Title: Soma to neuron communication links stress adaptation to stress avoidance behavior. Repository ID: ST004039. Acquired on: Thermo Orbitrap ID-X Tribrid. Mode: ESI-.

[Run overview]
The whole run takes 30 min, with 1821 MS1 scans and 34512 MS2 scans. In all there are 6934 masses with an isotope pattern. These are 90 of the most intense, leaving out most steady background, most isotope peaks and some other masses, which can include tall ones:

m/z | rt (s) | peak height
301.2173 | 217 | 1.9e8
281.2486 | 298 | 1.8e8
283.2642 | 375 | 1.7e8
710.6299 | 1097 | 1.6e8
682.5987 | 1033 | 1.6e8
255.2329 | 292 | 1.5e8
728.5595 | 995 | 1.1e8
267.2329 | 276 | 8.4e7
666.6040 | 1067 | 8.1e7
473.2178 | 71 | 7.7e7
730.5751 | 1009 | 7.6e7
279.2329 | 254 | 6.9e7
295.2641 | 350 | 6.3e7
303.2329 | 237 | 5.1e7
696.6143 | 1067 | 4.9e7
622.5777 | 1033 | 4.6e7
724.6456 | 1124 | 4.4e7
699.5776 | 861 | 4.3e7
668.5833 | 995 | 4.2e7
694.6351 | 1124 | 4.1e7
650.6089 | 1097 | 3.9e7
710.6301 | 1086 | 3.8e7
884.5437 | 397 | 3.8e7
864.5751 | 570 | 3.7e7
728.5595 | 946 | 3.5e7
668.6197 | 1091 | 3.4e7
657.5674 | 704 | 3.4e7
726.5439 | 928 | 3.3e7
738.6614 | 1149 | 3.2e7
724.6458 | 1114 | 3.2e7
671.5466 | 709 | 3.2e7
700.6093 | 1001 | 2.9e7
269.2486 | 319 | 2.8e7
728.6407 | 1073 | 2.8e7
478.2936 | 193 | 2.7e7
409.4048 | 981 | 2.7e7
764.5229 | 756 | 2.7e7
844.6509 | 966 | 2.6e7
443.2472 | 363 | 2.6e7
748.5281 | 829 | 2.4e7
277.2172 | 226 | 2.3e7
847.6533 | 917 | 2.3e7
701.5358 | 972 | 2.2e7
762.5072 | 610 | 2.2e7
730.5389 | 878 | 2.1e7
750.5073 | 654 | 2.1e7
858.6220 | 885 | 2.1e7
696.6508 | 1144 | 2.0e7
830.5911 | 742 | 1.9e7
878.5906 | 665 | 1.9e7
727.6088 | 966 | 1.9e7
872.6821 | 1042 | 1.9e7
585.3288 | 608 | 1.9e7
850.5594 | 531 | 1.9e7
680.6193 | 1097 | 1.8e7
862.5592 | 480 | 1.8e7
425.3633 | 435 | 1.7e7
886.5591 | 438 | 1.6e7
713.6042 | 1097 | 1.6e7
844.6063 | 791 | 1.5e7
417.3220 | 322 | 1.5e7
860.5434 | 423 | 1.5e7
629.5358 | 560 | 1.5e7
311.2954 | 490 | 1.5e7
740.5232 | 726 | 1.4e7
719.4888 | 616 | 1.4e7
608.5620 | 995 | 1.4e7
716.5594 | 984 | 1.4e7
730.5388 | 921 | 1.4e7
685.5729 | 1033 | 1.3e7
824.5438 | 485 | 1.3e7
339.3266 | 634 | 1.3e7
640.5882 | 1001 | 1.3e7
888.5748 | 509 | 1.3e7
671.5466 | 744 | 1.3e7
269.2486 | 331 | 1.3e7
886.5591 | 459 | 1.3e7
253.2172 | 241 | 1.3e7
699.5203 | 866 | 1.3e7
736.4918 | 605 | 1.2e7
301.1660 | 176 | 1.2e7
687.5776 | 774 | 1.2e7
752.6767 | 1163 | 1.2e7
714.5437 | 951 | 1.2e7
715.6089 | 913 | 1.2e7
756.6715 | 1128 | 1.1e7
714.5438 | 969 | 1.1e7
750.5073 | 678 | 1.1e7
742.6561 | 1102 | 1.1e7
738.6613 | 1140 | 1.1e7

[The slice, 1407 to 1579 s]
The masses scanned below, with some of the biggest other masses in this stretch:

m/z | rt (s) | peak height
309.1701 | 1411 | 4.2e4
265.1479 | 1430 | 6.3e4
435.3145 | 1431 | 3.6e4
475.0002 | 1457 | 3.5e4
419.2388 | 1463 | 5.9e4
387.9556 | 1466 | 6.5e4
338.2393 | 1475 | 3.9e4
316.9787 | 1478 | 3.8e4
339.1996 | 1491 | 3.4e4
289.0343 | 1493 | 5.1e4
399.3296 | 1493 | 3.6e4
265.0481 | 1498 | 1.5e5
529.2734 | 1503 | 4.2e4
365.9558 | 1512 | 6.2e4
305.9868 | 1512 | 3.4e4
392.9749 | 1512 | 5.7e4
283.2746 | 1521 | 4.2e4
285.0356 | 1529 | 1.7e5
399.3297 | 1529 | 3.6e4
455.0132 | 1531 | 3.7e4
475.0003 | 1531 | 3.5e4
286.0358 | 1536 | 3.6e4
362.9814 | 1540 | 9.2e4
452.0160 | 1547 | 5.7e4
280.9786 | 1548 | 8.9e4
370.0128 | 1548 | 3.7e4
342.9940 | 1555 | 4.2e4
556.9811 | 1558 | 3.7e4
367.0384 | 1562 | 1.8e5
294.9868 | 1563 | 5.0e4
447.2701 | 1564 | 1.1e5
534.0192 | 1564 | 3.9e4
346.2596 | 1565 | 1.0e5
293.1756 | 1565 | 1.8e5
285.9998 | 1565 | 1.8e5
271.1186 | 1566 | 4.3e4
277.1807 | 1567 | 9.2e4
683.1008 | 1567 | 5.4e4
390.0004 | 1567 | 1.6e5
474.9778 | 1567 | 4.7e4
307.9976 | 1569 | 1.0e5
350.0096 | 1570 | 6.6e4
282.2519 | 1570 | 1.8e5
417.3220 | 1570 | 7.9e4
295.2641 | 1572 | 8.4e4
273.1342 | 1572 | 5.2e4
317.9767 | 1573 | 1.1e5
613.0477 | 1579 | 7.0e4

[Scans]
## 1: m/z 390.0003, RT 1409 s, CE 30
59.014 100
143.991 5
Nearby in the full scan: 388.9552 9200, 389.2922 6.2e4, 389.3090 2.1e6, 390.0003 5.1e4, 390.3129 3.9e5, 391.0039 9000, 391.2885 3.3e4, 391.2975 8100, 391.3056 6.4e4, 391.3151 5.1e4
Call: Probably not a sample metabolite as such: salt cluster ion, C8H12NO11Na4-. The spectrum may be mixed.

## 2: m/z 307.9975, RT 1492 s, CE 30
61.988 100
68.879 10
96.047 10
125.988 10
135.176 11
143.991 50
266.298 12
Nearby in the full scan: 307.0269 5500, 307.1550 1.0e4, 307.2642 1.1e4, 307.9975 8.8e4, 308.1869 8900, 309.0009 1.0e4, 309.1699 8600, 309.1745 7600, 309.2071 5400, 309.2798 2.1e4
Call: Probably not a sample metabolite as such: salt cluster ion, C6H9NO9Na3-.

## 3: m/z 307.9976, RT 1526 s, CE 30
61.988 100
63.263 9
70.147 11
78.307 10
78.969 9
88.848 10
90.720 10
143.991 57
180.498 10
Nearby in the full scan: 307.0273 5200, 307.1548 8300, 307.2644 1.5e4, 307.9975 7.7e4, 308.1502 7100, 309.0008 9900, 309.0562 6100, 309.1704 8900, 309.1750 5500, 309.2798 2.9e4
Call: Probably not a sample metabolite as such: salt cluster ion, C6H9NO9Na3-. This scan alone may not settle the call.

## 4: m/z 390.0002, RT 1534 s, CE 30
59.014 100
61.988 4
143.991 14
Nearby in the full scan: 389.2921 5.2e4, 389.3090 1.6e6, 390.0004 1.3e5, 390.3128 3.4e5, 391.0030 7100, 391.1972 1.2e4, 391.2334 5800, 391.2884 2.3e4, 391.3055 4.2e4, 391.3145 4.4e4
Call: Probably not a sample metabolite as such: salt cluster ion, C8H12NO11Na4-. The spectrum may be mixed.

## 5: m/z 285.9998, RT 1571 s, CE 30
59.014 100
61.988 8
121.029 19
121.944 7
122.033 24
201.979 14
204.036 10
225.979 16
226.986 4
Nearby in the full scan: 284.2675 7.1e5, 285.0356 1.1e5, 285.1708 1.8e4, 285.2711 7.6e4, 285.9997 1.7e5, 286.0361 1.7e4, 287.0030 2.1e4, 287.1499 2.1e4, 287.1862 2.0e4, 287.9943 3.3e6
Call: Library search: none. Ranked ion formulas (unconfirmed): C7H10Cl2N3O5-, score 0.34; C6H10ClN3O6P-, score 0.24. Losses from the precursor: C2H4O2 to 225.979.

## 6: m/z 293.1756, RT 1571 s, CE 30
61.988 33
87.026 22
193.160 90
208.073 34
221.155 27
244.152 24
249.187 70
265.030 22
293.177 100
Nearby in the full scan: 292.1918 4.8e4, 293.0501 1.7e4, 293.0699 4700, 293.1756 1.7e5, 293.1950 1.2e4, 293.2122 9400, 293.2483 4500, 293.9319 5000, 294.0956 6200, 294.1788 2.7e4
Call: Ion formula C17H25O4-; adduct and structure open.

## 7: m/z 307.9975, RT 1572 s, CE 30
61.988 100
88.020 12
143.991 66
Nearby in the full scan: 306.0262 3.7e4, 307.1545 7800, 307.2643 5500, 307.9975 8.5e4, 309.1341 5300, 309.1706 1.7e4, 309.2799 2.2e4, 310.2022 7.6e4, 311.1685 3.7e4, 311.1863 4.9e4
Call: Probably not a sample metabolite as such: salt cluster ion, C6H9NO9Na3-.

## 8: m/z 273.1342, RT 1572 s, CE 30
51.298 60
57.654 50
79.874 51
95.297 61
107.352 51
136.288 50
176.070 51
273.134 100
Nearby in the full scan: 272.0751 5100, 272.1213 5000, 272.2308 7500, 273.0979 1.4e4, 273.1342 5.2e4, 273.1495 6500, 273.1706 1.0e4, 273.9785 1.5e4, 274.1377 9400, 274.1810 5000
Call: Tentative composition C13H21O6-. This scan alone may not settle the call. Some main peaks are unassigned, so the spectrum may be mixed.

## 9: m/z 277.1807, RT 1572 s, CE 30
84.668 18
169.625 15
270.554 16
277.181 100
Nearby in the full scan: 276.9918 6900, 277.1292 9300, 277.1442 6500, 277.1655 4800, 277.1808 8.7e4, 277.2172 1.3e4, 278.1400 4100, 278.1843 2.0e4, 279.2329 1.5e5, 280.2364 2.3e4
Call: Tentative composition C17H25O3-. This scan alone may not settle the call.

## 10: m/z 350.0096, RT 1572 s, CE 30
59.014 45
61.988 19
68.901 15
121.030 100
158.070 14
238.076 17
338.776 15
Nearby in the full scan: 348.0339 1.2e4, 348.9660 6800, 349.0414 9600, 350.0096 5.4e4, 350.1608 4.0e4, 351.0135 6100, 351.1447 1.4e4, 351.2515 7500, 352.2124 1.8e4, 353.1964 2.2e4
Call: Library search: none. Ranked ion formulas (unconfirmed): C15H10Cl2N3O3-, score 0.22.

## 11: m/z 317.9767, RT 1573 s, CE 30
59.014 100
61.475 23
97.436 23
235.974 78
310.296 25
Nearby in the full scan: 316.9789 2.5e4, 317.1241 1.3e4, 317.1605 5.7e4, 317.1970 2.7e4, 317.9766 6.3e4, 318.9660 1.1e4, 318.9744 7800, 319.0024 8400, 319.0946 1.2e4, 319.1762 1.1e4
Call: Probably not a sample metabolite as such: salt cluster ion, C6H11NO8PNaK-. This scan alone may not settle the call.

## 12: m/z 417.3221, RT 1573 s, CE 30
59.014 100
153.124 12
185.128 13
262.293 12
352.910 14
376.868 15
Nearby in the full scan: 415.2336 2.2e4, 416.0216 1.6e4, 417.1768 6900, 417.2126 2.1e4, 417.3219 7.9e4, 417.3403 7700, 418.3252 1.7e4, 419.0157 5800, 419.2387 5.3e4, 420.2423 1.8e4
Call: Ion formula C23H45O6-; adduct and structure open. This scan alone may not settle the call.
Peak formulas, by exact mass:
59.014 C2H3O2-

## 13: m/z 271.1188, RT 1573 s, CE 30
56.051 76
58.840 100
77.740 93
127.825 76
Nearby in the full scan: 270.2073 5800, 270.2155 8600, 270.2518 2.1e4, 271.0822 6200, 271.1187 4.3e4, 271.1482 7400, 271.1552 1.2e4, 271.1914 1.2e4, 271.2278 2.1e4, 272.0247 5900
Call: Tentative composition C13H19O6-. This scan alone may not settle the call. Some main peaks are unassigned, so the spectrum may be mixed. The spectrum may be mixed.

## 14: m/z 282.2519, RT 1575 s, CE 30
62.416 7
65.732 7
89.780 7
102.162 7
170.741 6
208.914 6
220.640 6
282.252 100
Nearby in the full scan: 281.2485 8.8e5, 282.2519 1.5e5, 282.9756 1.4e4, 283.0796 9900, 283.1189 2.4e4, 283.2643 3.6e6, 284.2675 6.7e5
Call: Tentative composition C18H33O2-. The selected precursor is its M+1 isotope peak.

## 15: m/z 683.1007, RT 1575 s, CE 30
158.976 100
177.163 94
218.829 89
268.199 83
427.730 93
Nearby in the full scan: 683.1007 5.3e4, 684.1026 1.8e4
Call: Reads as inorganic or metal-containing ion.

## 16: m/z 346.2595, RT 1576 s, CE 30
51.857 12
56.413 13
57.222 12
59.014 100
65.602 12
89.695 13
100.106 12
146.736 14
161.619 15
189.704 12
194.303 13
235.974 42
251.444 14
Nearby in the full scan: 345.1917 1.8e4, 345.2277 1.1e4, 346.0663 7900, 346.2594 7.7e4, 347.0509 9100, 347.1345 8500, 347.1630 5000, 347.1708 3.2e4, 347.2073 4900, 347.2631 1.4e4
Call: Ion formula C18H36NO5-; adduct and structure open. Some main peaks are unassigned, so the spectrum may be mixed.

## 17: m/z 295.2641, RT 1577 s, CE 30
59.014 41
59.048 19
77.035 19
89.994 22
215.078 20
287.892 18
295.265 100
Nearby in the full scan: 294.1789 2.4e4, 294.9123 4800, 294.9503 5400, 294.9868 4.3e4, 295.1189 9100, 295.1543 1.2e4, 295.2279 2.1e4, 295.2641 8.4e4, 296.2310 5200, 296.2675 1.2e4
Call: Tentative composition C19H35O2-. This scan alone may not settle the call. The spectrum may be mixed.

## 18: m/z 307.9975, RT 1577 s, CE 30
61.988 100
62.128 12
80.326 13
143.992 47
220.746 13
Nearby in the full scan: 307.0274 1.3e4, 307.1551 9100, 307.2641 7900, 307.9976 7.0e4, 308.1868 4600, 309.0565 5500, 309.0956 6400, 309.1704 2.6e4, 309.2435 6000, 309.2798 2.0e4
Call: Probably not a sample metabolite as such: salt cluster ion, C6H9NO9Na3-. This scan alone may not settle the call.

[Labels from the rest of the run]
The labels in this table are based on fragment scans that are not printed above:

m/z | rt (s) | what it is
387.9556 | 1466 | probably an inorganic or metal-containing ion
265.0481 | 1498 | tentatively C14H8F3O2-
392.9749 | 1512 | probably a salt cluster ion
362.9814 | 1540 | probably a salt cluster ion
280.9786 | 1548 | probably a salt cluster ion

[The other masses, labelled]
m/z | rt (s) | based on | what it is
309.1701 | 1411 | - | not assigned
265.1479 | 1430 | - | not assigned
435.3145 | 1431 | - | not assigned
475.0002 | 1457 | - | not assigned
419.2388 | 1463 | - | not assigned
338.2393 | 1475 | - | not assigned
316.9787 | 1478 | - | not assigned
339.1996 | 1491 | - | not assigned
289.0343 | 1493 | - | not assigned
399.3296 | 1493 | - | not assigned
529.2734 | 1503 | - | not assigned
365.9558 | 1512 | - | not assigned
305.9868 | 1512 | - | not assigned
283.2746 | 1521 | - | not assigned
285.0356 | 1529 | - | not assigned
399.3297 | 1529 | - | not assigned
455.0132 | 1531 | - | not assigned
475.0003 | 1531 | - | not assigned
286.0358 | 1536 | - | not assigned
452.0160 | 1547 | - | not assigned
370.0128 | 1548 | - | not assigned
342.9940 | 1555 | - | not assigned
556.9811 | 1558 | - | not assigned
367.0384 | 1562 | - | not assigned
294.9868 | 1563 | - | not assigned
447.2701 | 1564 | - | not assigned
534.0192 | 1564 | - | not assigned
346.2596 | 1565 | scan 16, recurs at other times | probably C18H36NO5- (the spectrum may be mixed) (perhaps background, or a peak's tail)
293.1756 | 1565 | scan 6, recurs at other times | probably C17H25O4- (perhaps background, or a peak's tail)
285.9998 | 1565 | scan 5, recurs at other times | not assigned (perhaps background, or a peak's tail)
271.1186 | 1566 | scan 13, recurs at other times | tentatively C13H19O6- (the spectrum may be mixed) (perhaps background, or a peak's tail)
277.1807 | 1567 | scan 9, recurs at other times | tentatively C17H25O3- (perhaps background, or a peak's tail)
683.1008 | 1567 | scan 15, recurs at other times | probably an inorganic or metal-containing ion (perhaps background, or a peak's tail)
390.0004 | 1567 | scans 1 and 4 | probably a salt cluster ion
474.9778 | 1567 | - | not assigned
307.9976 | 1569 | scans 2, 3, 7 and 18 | probably a salt cluster ion
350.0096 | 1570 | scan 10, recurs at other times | not assigned (perhaps background, or a peak's tail)
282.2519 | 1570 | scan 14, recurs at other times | perhaps an isotope peak of C18H33O2- (perhaps background, or a peak's tail)
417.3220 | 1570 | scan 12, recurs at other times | probably C23H45O6- (perhaps background, or a peak's tail)
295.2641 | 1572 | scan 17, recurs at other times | tentatively C19H35O2- (the spectrum may be mixed) (perhaps background, or a peak's tail)
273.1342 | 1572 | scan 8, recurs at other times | tentatively C13H21O6- (the spectrum may be mixed) (perhaps background, or a peak's tail)
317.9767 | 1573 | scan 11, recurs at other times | probably a salt cluster ion (perhaps background, or a peak's tail)
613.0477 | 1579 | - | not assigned